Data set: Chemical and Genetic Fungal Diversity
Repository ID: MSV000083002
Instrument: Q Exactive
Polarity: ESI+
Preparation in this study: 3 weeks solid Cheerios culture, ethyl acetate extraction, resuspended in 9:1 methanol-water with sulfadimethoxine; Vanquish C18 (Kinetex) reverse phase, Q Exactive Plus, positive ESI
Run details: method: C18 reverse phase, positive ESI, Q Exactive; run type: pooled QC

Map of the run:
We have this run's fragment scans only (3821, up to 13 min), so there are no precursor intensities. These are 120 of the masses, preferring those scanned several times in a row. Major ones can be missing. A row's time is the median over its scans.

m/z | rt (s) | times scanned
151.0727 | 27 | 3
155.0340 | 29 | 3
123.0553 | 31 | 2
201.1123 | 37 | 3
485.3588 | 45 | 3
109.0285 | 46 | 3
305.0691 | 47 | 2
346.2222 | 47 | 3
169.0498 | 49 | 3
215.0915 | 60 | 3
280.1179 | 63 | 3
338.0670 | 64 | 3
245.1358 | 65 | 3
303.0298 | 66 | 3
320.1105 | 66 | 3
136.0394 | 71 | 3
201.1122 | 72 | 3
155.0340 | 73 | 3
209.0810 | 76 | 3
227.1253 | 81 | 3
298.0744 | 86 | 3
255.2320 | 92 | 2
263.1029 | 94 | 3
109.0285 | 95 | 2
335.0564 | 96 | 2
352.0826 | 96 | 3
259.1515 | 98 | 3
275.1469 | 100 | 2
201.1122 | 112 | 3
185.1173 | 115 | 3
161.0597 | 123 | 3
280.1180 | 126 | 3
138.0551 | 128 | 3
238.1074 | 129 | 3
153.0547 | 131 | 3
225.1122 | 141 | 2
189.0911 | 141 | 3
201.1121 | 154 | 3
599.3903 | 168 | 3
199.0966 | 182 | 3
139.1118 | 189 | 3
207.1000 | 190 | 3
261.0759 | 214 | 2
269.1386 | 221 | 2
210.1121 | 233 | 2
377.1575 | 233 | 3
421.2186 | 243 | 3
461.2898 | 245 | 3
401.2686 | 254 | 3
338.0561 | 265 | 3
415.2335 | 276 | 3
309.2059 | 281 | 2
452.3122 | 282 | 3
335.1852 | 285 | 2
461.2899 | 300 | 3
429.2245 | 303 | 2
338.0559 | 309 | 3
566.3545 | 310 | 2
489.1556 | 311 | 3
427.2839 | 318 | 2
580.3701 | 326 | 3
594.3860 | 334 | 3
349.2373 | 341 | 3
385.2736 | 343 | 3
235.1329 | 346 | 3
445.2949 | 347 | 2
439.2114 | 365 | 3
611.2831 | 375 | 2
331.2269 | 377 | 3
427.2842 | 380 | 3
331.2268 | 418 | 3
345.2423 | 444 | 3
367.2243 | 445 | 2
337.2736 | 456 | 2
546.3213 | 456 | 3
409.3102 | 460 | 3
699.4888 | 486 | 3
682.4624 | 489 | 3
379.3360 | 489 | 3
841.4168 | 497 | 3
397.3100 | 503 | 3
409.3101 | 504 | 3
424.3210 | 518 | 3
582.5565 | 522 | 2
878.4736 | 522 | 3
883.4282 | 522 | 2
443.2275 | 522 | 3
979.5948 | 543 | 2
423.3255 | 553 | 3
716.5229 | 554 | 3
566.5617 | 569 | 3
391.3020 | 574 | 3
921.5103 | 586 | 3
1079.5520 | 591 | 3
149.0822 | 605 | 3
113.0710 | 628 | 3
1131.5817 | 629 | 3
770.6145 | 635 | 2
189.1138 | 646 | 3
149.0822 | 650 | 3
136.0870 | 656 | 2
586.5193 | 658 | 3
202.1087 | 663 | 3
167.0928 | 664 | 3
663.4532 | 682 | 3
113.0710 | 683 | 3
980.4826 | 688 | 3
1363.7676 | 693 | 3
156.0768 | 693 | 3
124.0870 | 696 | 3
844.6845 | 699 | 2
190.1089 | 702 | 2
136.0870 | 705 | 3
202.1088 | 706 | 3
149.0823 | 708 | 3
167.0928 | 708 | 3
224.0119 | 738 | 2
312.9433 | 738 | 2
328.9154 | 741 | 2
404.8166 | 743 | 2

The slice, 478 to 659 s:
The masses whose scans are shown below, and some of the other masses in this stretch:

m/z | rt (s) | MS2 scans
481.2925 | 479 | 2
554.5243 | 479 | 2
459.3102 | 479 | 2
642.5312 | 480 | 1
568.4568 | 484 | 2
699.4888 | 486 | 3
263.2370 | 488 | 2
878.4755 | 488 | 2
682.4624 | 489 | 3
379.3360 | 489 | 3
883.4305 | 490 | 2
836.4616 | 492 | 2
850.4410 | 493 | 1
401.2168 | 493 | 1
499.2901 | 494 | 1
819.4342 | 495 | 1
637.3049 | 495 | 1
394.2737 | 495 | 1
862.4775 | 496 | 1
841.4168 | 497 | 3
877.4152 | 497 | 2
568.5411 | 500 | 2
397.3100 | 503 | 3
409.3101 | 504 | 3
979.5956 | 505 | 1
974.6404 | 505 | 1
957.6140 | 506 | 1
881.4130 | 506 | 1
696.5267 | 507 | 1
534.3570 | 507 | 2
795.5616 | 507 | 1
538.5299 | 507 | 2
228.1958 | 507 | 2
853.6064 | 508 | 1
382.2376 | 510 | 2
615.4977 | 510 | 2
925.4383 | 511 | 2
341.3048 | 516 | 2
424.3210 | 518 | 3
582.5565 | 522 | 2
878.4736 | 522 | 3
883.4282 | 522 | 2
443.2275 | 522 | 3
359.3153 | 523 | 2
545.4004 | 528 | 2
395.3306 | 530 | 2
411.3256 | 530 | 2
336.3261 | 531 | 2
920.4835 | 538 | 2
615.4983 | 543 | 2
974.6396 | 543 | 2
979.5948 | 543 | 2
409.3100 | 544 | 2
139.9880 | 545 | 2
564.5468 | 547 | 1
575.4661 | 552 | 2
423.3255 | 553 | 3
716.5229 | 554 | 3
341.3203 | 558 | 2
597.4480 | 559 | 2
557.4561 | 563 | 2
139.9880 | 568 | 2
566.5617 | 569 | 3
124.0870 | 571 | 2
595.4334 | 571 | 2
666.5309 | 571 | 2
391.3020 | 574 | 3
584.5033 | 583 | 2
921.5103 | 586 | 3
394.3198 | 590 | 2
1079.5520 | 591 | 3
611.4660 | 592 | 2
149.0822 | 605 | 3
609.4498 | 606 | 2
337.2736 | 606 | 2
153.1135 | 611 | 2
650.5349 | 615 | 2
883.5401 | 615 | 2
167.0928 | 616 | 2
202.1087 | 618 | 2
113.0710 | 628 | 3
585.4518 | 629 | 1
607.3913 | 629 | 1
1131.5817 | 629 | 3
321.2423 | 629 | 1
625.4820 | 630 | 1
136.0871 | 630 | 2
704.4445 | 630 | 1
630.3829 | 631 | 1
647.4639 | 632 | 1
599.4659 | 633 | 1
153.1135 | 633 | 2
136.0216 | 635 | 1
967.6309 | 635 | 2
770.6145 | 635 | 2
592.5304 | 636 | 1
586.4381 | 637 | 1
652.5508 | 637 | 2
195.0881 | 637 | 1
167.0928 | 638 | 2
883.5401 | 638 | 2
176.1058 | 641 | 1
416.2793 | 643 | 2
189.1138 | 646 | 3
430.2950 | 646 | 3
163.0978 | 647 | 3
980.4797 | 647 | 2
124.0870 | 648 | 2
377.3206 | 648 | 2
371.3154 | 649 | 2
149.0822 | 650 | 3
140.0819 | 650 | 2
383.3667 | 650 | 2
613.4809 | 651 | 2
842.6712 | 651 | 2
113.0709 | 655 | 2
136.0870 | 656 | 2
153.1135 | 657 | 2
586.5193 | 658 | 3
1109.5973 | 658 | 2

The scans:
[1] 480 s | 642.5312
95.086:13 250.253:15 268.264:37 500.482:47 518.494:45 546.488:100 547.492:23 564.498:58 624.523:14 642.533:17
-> Tentative composition C37H72NO7+. (p = 0.81).
Peak assignments: 95.086: C7H11+ | 250.253: C17H32N+ | 268.264: C17H34NO+ | 500.482: C34H62NO+ | 518.494: C34H64NO2+ | 546.488: C35H64NO3+ | 564.498: C35H66NO4+ | 642.533: C37H72NO7+ precursor

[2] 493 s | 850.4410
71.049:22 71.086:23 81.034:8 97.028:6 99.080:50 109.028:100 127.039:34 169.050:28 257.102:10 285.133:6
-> By mass alone: 169.050 C8H9O4+, 127.039 C6H7O3+, 109.028 C6H5O2+, 99.080 C6H11O+, 97.028 C5H5O2+, 81.034 C5H5O+, 71.086 C5H11+, 71.049 C4H7O+. No confident formula. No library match.

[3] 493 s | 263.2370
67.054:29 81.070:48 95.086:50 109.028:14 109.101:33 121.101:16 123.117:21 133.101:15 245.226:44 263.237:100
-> Composition C18H31O+; not identified further. (p = 1.00). Likely class: Fatty Acyls.
Peak assignments: 67.054: C5H7+ | 81.070: C6H9+ | 95.086: C7H11+ | 109.101: C8H13+ | 121.101: C9H13+ | 123.117: C9H15+ | 133.101: C10H13+ | 245.226: C18H29+ | 263.237: C18H31O+ precursor

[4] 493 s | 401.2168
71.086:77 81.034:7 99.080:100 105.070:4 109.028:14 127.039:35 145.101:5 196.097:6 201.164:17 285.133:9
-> Likely formula C20H32O8 ([M+H]+, ion C20H33O8+). (p = 0.74).
Peak assignments: 71.086: C5H11+ | 81.034: C5H5O+ | 99.080: C6H11O+ | 105.070: C8H9+ | 109.028: C6H5O2+ | 127.039: C6H7O3+ | 145.101: C11H13+ | 201.164: C15H21+ | 285.133: C14H21O6+

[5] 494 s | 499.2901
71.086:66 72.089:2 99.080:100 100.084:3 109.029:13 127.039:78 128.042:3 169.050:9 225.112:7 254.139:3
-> Tentative composition C26H43O9+. (p = 0.81). Likely class: Saccharolipids.
Peak assignments: 71.086: C5H11+ | 99.080: C6H11O+ | 109.029: C6H5O2+ | 127.039: C6H7O3+ | 169.050: C8H9O4+ | 225.112: C12H17O4+
Structure candidates for C26H44O10 [M+H-H2O]+, most likely first: CCC(C)CC(=O)OC1C(O)OC(COC(C)=O)C(OC(=O)CC(C)CC)C1OC(=O)CC(C)CC: 20% | CCCCCC(=O)OC1C(O)OC(COC(C)=O)C(OC(=O)CCCCC)C1OC(=O)CCCCC: 10% | other: 70%

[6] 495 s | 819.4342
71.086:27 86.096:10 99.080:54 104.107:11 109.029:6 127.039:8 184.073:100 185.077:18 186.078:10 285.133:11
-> By mass alone: 127.039 C6H7O3+, 109.029 C6H5O2+, 104.107 C5H14NO+, 99.080 C6H11O+, 86.096 C5H12N+, 71.086 C5H11+. No confident formula. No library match.

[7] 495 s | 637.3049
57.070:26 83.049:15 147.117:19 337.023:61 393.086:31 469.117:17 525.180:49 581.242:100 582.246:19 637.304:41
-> Tentative composition C33H51O8P2+. (p = 0.58).
Peak assignments: 57.070: C4H9+ | 83.049: C5H7O+ | 147.117: C11H15+ | 337.023: C11H15O8P2+ | 393.086: C15H23O8P2+ | 469.117: C21H27O8P2+ | 525.180: C25H35O8P2+ | 581.242: C29H43O8P2+ | 637.304: C33H51O8P2+ precursor
Structure candidates for C33H50O8P2 [M+H]+, most likely first: CC(C)(C)c1ccc(OP2(=O)OCC3(CO2)COP(=O)(Oc2ccc(C(C)(C)C)cc2C(C)(C)C)OC3)c(C(C)(C)C)c1: 47% | other: 53%

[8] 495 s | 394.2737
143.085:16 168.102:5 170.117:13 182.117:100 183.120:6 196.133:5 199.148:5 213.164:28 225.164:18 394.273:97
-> Tentative composition C26H36NO2+. (p = 0.64).
Peak assignments: 143.085: C11H11+ | 168.102: C9H14NO2+ | 170.117: C9H16NO2+ | 182.117: C10H16NO2+ | 196.133: C11H18NO2+ | 199.148: C15H19+ | 213.164: C16H21+ | 225.164: C17H21+ | 394.273: C26H36NO2+ precursor

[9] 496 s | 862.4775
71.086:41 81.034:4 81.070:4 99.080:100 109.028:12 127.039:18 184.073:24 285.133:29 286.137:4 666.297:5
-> Tentative composition C42H72NO17+. (p = 0.51).
Peak assignments: 71.086: C5H11+ | 81.034: C5H5O+ | 81.070: C6H9+ | 99.080: C6H11O+ | 109.028: C6H5O2+ | 127.039: C6H7O3+ | 285.133: C14H21O6+ | 666.297: C29H48NO16+

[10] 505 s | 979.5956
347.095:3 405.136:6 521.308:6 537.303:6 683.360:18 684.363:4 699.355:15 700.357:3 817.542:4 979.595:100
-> Precursor loses C6H10O5 to 817.542. No confident formula. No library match.

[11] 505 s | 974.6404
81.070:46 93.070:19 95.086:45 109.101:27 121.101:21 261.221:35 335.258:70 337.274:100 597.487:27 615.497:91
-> By mass alone: 121.101 C9H13+, 109.101 C8H13+, 95.086 C7H11+, 93.070 C7H9+, 81.070 C6H9+. No confident formula. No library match.

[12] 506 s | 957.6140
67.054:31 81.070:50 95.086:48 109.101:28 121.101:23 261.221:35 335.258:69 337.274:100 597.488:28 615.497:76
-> By mass alone: 121.101 C9H13+, 109.101 C8H13+, 95.086 C7H11+, 81.070 C6H9+, 67.054 C5H7+. No confident formula. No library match.

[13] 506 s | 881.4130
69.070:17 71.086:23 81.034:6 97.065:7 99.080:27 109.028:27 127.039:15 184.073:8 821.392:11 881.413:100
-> Precursor loses C2H4O2 to 821.392. By mass alone: 127.039 C6H7O3+, 109.028 C6H5O2+, 99.080 C6H11O+, 97.065 C6H9O+, 81.034 C5H5O+, 71.086 C5H11+, 69.070 C5H9+. No confident formula. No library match.

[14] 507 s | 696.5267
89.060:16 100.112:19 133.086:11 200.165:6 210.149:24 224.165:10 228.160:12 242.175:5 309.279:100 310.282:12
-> Tentative composition C36H74NO11+. A better scan would help confirm this. (p = 0.80).
Peak assignments: 89.060: C4H9O2+ | 133.086: C6H13O3+ | 200.165: C11H22NO2+ | 210.149: C12H20NO2+ | 224.165: C13H22NO2+ | 228.160: C12H22NO3+ | 242.175: C13H24NO3+ | 309.279: C20H37O2+

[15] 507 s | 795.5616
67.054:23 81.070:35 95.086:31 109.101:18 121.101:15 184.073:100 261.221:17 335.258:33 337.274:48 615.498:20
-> Precursor loses C6H12O6 to 615.498. By mass alone: 121.101 C9H13+, 109.101 C8H13+, 95.086 C7H11+, 81.070 C6H9+, 67.054 C5H7+. No confident formula. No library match.

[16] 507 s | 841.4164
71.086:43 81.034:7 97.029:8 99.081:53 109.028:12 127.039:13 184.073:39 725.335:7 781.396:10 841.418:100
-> Precursor loses C2H4O2 to 781.396. By mass alone: 127.039 C6H7O3+, 109.028 C6H5O2+, 99.081 C6H11O+, 97.029 C5H5O2+, 81.034 C5H5O+, 71.086 C5H11+. No confident formula. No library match.

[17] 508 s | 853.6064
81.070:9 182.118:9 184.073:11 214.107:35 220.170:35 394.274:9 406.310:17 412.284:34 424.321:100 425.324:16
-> By mass alone: 81.070 C6H9+. No confident formula. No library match.

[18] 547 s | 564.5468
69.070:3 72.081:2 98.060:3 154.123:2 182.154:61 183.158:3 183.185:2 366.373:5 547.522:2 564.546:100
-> Tentative composition C35H70N3O2+. Another ion of the same compound would help confirm this. (p = 0.65).
Peak assignments: 69.070: C5H9+ | 98.060: C5H8NO+ | 182.154: C11H20NO+ | 366.373: C24H48NO+ | 564.546: C35H70N3O2+ precursor

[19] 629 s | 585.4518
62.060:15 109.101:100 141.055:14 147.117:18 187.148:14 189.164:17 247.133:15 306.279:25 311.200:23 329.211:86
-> Likely formula C37H60O5 ([M+H]+, ion C37H61O5+). (p = 0.77).
Peak assignments: 109.101: C8H13+ | 141.055: C7H9O3+ | 147.117: C11H15+ | 187.148: C14H19+ | 189.164: C14H21+ | 247.133: C15H19O3+ | 311.200: C21H27O2+ | 329.211: C21H29O3+

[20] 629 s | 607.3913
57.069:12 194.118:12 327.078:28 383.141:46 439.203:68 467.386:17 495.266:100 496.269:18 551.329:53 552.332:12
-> Likely formula C38H55O4P ([M+H]+, ion C38H56O4P+). (p = 0.82). Likely class: Organic phosphoric acids and derivatives.
Peak assignments: 57.069: C4H9+ | 327.078: C18H16O4P+ | 383.141: C22H24O4P+ | 439.203: C26H32O4P+ | 495.266: C30H40O4P+ | 551.329: C34H48O4P+
Structure candidates for C38H55O4P [M+H]+, most likely first: CC(C)(C)c1ccc(OP(=O)(Oc2ccc(C(C)(C)C)cc2C(C)(C)C)Oc2ccc(C(C)(C)C)cc2C(C)(C)C)cc1 (in silico): 20% | other: 80%

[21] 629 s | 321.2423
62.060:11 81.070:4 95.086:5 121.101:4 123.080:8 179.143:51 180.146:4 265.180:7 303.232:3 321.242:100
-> A weak lead: FA 20:4;O, C20H32O3, [M+H]+. (p = 0.52).
Peak assignments: 81.070: C6H9+ | 95.086: C7H11+ | 121.101: C9H13+ | 123.080: C8H11O+ | 179.143: C12H19O+ | 265.180: C16H25O3+ | 303.232: C20H31O2+ | 321.242: C20H33O3+ precursor

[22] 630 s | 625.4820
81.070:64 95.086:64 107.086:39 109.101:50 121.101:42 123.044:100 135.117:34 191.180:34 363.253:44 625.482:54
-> Tentative composition C40H65O5+. A better scan would help confirm this. (p = 0.88).
Peak assignments: 81.070: C6H9+ | 95.086: C7H11+ | 107.086: C8H11+ | 109.101: C8H13+ | 121.101: C9H13+ | 123.044: C7H7O2+ | 135.117: C10H15+ | 191.180: C14H23+ | 363.253: C22H35O4+ | 625.482: C40H65O5+ precursor

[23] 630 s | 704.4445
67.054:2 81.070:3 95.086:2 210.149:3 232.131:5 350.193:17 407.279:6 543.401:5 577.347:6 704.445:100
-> Likely formula C36H63N3O9 ([M+Na]+, ion C36H63N3NaO9+). (p = 0.99). Likely class: Peptidomimetics.
Peak assignments: 67.054: C5H7+ | 81.070: C6H9+ | 95.086: C7H11+ | 210.149: C12H20NO2+ | 232.131: C12H19NNaO2+ | 407.279: C24H39O5+ | 704.445: C36H63N3NaO9+ precursor
Structure candidates for C36H63N3O9 [M+Na]+, most likely first: Enniatin A, CCC(C)C1C(=O)OC(C(C)C)C(=O)N(C)C(C(C)CC)C(=O)OC(C(C)C)C(=O)N(C)C(C(C)CC)C(=O)OC(C(C)C)C(=O)N1C: 31% | Enniatin C, CC(C)CC1C(=O)OC(C(C)C)C(=O)N(C)C(CC(C)C)C(=O)OC(C(C)C)C(=O)N(C)C(CC(C)C)C(=O)OC(C(C)C)C(=O)N1C: 13% | Enniatin A2, CCC(C)C1C(=O)OC(C(C)C)C(=O)N(C)C(C(C)CC)C(=O)OC(C(C)C)C(=O)N(C)C(CC(C)C)C(=O)OC(C(C)C)C(=O)N1C: 6% | other: 50%

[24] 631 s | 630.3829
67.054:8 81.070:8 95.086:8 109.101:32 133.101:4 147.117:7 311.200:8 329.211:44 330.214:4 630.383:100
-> Likely formula C31H53N5O7 ([M+Na]+, ion C31H53N5NaO7+). A better scan would help confirm this. (p = 0.86).
Peak assignments: 67.054: C5H7+ | 81.070: C6H9+ | 95.086: C7H11+ | 109.101: C8H13+ | 133.101: C10H13+ | 147.117: C11H15+ | 311.200: C21H27O2+ | 329.211: C21H29O3+ | 630.383: C31H53N5NaO7+ precursor

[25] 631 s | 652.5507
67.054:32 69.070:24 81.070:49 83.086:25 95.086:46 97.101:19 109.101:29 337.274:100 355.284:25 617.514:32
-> Tentative composition C39H74NO6+.
Peak assignments: 67.054: C5H7+ | 69.070: C5H9+ | 81.070: C6H9+ | 83.086: C6H11+ | 95.086: C7H11+ | 97.101: C7H13+ | 109.101: C8H13+ | 337.274: C21H37O3+ | 355.284: C21H39O4+ | 617.514: C39H69O5+

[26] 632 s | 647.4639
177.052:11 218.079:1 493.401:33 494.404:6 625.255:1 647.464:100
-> Tentative composition C37H68KO6+.
Peak assignments: 493.401: C29H58KO3+ | 647.464: C37H68KO6+ precursor

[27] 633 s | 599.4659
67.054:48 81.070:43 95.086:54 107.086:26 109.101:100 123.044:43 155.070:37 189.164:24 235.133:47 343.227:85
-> Tentative composition C38H63O5+. (p = 0.64).
Peak assignments: 67.054: C5H7+ | 81.070: C6H9+ | 95.086: C7H11+ | 107.086: C8H11+ | 109.101: C8H13+ | 123.044: C7H7O2+ | 155.070: C8H11O3+ | 189.164: C14H21+ | 235.133: C14H19O3+ | 343.227: C22H31O3+

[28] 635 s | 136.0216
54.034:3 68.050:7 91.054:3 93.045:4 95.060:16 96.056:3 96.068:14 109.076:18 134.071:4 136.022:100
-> Tentative composition C7H6NS+. This spectrum alone may not be enough to confirm it.

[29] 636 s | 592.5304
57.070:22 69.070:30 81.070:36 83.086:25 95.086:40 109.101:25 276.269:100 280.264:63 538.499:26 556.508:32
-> Tentative composition C37H70NO4+. (p = 0.81).
Peak assignments: 57.070: C4H9+ | 69.070: C5H9+ | 81.070: C6H9+ | 83.086: C6H11+ | 95.086: C7H11+ | 109.101: C8H13+ | 276.269: C19H34N+ | 280.264: C18H34NO+ | 538.499: C37H64NO+ | 556.508: C37H66NO2+

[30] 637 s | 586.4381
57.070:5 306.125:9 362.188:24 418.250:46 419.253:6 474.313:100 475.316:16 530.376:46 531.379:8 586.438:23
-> Likely formula C36H60NO3P ([M+H]+, ion C36H61NO3P+). (p = 0.83). Likely class: Benzene and substituted derivatives.
Peak assignments: 57.070: C4H9+ | 306.125: C16H21NO3P+ | 362.188: C20H29NO3P+ | 418.250: C24H37NO3P+ | 474.313: C28H45NO3P+ | 530.376: C32H53NO3P+ | 586.438: C36H61NO3P+ precursor
Structure candidates for C36H60NO3P [M+H]+, most likely first: CCCCN(CCCC)P(=O)(Oc1ccc(C(C)(C)C)cc1C(C)(C)C)Oc1ccc(C(C)(C)C)cc1C(C)(C)C (in silico): 11% | CC(C)(C)c1cc(C(C)(C)C)c(OP(N)(=O)Oc2c(C(C)(C)C)cc(C(C)(C)C)cc2C(C)(C)C)c(C(C)(C)C)c1 (in silico): 3% | other: 86%

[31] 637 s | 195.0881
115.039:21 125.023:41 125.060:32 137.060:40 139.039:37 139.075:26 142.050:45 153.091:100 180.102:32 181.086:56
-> By mass alone: 142.050 C6H8NO3+, 139.039 C7H7O3+, 125.060 C7H9O2+, 125.023 C6H5O3+. No confident formula. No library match.

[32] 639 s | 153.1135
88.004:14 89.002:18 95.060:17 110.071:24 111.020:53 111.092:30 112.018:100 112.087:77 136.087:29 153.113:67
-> Composition C7H13N4+; not identified further.

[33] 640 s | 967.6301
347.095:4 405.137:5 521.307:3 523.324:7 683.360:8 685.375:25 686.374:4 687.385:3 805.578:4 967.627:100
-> Precursor loses C6H10O5 to 805.578. No confident formula. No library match.

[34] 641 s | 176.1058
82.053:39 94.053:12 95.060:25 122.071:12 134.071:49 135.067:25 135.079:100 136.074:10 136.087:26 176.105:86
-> By mass alone: 136.087 C7H10N3+, 135.067 C6H7N4+, 134.071 C7H8N3+, 122.071 C6H8N3+. No confident formula. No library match.

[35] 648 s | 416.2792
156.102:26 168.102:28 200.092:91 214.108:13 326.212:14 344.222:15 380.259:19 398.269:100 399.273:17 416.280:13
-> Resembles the [M+H]+ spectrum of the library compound (CCC(C)c1c(O)c(C(=O)C2C3C(C)CC(C)CC3C=CC2C2(C)OC2C)c(O)n1C, m/z 430.2952); the precursor differs by -CH2. (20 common, 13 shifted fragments) That gives C25H37NO4 ([M+H]+). Most simply one CH2 fewer (demethylated form or lower homolog), position undetermined. The scaffold is a hypothesis.
Peak assignments: 156.102: C8H14NO2+ | 168.102: C9H14NO2+ | 200.092: C9H14NO4+ | 214.108: C10H16NO4+ | 326.212: C21H28NO2+ | 344.222: C21H30NO3+ | 380.259: C25H34NO2+ | 398.269: C25H36NO3+ | 416.280: C25H38NO4+ precursor

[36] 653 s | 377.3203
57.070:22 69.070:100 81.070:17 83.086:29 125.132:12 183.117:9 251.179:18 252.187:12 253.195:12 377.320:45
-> Composition C28H41+; not identified further. (p = 1.00). Likely class: Steroids and steroid derivatives.
Peak assignments: 57.070: C4H9+ | 69.070: C5H9+ | 81.070: C6H9+ | 83.086: C6H11+ | 125.132: C9H17+ | 183.117: C14H15+ | 251.179: C19H23+ | 252.187: C19H24+• | 253.195: C19H25+ | 377.320: C28H41+ precursor

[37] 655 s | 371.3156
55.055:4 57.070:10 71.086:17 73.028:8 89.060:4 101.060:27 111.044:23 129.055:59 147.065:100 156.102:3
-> C22H42O4, seen as [M+H]+. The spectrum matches Di(2-ethylhexyl) adipate, CCCCC(CC)COC(=O)CCCCC(=O)OCC(CC)CCCC (MSI level 2). No standard was run, so an isomer is possible. Compound class: Fatty Acyls.
Peak assignments: 55.055: C4H7+ | 57.070: C4H9+ (*CCCC) | 71.086: C5H11+ | 101.060: C5H9O2+ | 111.044: C6H7O2+ | 129.055: C6H9O3+ | 147.065: C6H11O4+

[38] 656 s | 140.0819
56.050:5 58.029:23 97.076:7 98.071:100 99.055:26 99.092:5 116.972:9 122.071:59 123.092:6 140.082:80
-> Composition C6H10N3O+; not identified further. (p = 0.99).
Peak assignments: 56.050: C3H6N+ | 58.029: C2H4NO+ | 97.076: C5H9N2+ | 98.071: C4H8N3+ | 99.055: C4H7N2O+ | 122.071: C6H8N3+ | 140.082: C6H10N3O+ precursor

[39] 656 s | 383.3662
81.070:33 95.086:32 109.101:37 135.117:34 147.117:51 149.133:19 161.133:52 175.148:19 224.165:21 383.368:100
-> Composition C28H47+; not identified further. (p = 1.00). Likely class: Steroids and steroid derivatives.
Peak assignments: 81.070: C6H9+ | 95.086: C7H11+ | 109.101: C8H13+ | 135.117: C10H15+ | 147.117: C11H15+ | 149.133: C11H17+ | 161.133: C12H17+ | 175.148: C13H19+ | 383.368: C28H47+ precursor
Structure candidates, most likely first: Campesterol, CC(C)C(C)CCC(C)C1CCC2C3CC=C4CC(O)CCC4(C)C3CCC12C as [M+H-H2O]+: 26% | 6alpha-hydroxycampestanol, CC(C)C(C)CCC(C)C1CCC2C3CC(O)C4CC(O)CCC4(C)C3CCC12C as [M+H-2H2O]+: 4% | other: 70%

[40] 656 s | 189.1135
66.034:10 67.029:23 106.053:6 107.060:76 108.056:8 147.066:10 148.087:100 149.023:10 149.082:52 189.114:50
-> Composition C10H13N4+; not identified further. (p = 0.97).
Peak assignments: 66.034: C4H4N+ | 67.029: C3H3N2+ | 107.060: C6H7N2+ | 108.056: C5H6N3+ | 147.066: C7H7N4+ | 148.087: C8H10N3+ | 149.082: C7H9N4+ | 189.114: C10H13N4+ precursor

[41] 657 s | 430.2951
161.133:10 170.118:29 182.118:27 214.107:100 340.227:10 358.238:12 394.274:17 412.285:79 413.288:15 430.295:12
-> C26H39NO4, [M+H]+, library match (level 2). SMILES CC(CC)c1c(O)c(C(=O)C2C3C(C)CC(C)CC3C=CC2C2(C)OC2C)c(O)n1C No standard was run, so an isomer is possible.
Peak assignments: 161.133: C12H17+ | 170.118: C9H16NO2+ (*c1c(O)c(C(C)CC)n(C)c1O) | 182.118: C10H16NO2+ | 214.107: C10H16NO4+ | 340.227: C22H30NO2+ | 358.238: C22H32NO3+ (*C1C=CC2CC(C)CC(C)C2C1C(=O)c1c(O)c(C(C)CC)n(C)c1O) | 394.274: C26H36NO2+ | 412.285: C26H38NO3+ | 430.295: C26H40NO4+ precursor

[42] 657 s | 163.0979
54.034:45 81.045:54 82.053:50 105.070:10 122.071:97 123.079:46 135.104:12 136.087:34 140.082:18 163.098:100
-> Composition C8H11N4+; not identified further. (p = 1.00).
Peak assignments: 54.034: C3H4N+ | 81.045: C4H5N2+ | 122.071: C6H8N3+ | 123.079: C6H9N3+• | 136.087: C7H10N3+ | 163.098: C8H11N4+ precursor

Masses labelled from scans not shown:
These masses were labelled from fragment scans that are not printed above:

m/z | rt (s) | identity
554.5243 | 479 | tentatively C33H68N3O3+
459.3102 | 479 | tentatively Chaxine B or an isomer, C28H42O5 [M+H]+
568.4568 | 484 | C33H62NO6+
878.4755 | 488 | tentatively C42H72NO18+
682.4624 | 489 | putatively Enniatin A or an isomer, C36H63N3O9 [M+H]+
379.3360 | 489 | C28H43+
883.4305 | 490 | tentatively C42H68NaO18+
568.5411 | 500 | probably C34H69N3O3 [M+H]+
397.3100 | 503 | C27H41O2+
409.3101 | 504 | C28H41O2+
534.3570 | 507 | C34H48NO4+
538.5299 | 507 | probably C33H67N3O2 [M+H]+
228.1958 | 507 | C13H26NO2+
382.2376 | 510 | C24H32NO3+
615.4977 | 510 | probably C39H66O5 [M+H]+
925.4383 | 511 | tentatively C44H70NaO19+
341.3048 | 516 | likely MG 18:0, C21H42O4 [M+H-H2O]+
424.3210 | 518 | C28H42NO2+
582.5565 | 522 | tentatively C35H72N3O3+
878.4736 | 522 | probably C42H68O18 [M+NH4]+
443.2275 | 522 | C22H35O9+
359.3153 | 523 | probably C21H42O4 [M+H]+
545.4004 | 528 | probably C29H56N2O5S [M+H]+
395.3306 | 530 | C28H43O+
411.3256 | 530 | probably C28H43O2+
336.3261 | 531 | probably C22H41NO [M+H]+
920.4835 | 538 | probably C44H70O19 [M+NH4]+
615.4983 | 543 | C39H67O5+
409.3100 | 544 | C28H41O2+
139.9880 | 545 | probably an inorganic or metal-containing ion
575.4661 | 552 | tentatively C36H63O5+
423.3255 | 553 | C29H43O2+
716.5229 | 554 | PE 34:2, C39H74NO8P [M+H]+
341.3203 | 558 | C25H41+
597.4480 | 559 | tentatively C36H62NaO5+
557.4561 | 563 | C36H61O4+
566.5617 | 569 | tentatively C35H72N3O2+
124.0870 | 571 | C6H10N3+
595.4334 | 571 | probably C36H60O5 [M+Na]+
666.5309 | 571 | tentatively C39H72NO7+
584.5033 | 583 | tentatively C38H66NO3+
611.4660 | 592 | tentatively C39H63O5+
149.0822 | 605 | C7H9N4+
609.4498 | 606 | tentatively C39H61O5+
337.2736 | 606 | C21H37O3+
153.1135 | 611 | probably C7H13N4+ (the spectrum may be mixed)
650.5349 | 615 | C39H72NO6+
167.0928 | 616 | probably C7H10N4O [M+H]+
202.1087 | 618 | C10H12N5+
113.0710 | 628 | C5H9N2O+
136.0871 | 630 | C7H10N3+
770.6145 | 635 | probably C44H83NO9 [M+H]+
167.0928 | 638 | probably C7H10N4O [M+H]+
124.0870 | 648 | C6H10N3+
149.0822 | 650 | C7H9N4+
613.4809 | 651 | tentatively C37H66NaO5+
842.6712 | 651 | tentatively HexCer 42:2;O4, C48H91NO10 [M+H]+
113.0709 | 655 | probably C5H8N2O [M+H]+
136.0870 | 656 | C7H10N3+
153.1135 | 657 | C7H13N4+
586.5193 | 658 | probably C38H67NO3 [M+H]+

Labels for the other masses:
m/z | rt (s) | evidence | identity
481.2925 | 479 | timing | probably [M+Na]+ of the molecule that gives 459.3102 (tentatively Chaxine B or an isomer)
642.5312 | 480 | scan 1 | tentatively C37H72NO7+
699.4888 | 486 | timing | probably [M+NH4]+ of the molecule that gives 682.4624 (putatively Enniatin A or an isomer)
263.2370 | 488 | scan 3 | C18H31O+
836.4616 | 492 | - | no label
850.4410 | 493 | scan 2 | no label
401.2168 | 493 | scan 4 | probably C20H32O8 [M+H]+
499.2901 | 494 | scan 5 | tentatively C26H43O9+
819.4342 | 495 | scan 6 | no label
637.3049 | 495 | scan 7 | tentatively C33H51O8P2+
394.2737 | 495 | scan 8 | tentatively C26H36NO2+
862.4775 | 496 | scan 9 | tentatively C42H72NO17+
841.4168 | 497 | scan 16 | no label
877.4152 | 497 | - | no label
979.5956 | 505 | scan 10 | no label
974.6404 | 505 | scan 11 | no label
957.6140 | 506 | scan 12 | no label
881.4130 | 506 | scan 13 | no label
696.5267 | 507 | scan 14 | tentatively C36H74NO11+
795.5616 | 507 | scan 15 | no label
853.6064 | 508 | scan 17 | no label
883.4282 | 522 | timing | probably [M+Na]+ of the molecule that gives 878.4736 (C42H68O18)
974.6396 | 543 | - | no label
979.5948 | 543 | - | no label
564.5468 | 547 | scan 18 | tentatively C35H70N3O2+
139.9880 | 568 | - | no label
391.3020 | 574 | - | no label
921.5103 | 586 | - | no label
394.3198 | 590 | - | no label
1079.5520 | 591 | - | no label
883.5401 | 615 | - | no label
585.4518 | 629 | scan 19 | probably C37H60O5 [M+H]+
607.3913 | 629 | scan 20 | probably C38H55O4P [M+H]+
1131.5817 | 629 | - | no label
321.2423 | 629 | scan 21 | tentatively FA 20:4;O, C20H32O3 [M+H]+
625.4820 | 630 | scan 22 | tentatively C40H65O5+
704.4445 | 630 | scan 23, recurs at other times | probably C36H63N3O9 [M+Na]+ (perhaps background, or a peak's tail)
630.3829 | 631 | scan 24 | probably C31H53N5O7 [M+Na]+
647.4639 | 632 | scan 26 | tentatively C37H68KO6+
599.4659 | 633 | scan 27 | tentatively C38H63O5+
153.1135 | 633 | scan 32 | probably C7H13N4+
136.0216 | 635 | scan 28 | tentatively C7H6NS+
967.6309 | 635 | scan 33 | no label
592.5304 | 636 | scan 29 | tentatively C37H70NO4+
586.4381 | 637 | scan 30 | probably C36H60NO3P [M+H]+
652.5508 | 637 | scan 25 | tentatively C39H74NO6+
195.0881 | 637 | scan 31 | no label
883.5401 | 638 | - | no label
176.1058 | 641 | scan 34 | no label
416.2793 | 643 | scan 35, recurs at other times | probably C25H37NO4 [M+H]+ (perhaps background, or a peak's tail)
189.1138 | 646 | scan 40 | C10H13N4+
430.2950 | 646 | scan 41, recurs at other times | putatively CCC(C)c1c(O)c(C(=O)C2C3C(C)CC(C)CC3C=CC2C2(C)OC2C)c(O)n1C, C26H39NO4 [M+H]+ (perhaps background, or a peak's tail)
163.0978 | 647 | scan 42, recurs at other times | C8H11N4+ (perhaps background, or a peak's tail)
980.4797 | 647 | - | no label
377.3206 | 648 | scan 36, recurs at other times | C28H41+ (perhaps background, or a peak's tail)
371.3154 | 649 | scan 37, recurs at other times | putatively Di(2-ethylhexyl) adipate, C22H42O4 [M+H]+, usually a lab contaminant (perhaps background, or a peak's tail)
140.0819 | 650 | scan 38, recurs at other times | C6H10N3O+ (perhaps background, or a peak's tail)
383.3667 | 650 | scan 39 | C28H47+
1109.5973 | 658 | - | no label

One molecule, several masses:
- At 479 s, 2 masses probably come from one molecule, tentatively Chaxine B or an isomer (C28H42O5): 459.3102 [M+H]+ and 481.2925 [M+Na]+.
- At 489 s, 2 masses probably come from one molecule, putatively Enniatin A or an isomer (C36H63N3O9): 682.4624 [M+H]+ and 699.4888 [M+NH4]+.
- At 522 s, 2 masses probably come from one molecule, C42H68O18: 878.4736 [M+NH4]+ and 883.4282 [M+Na]+.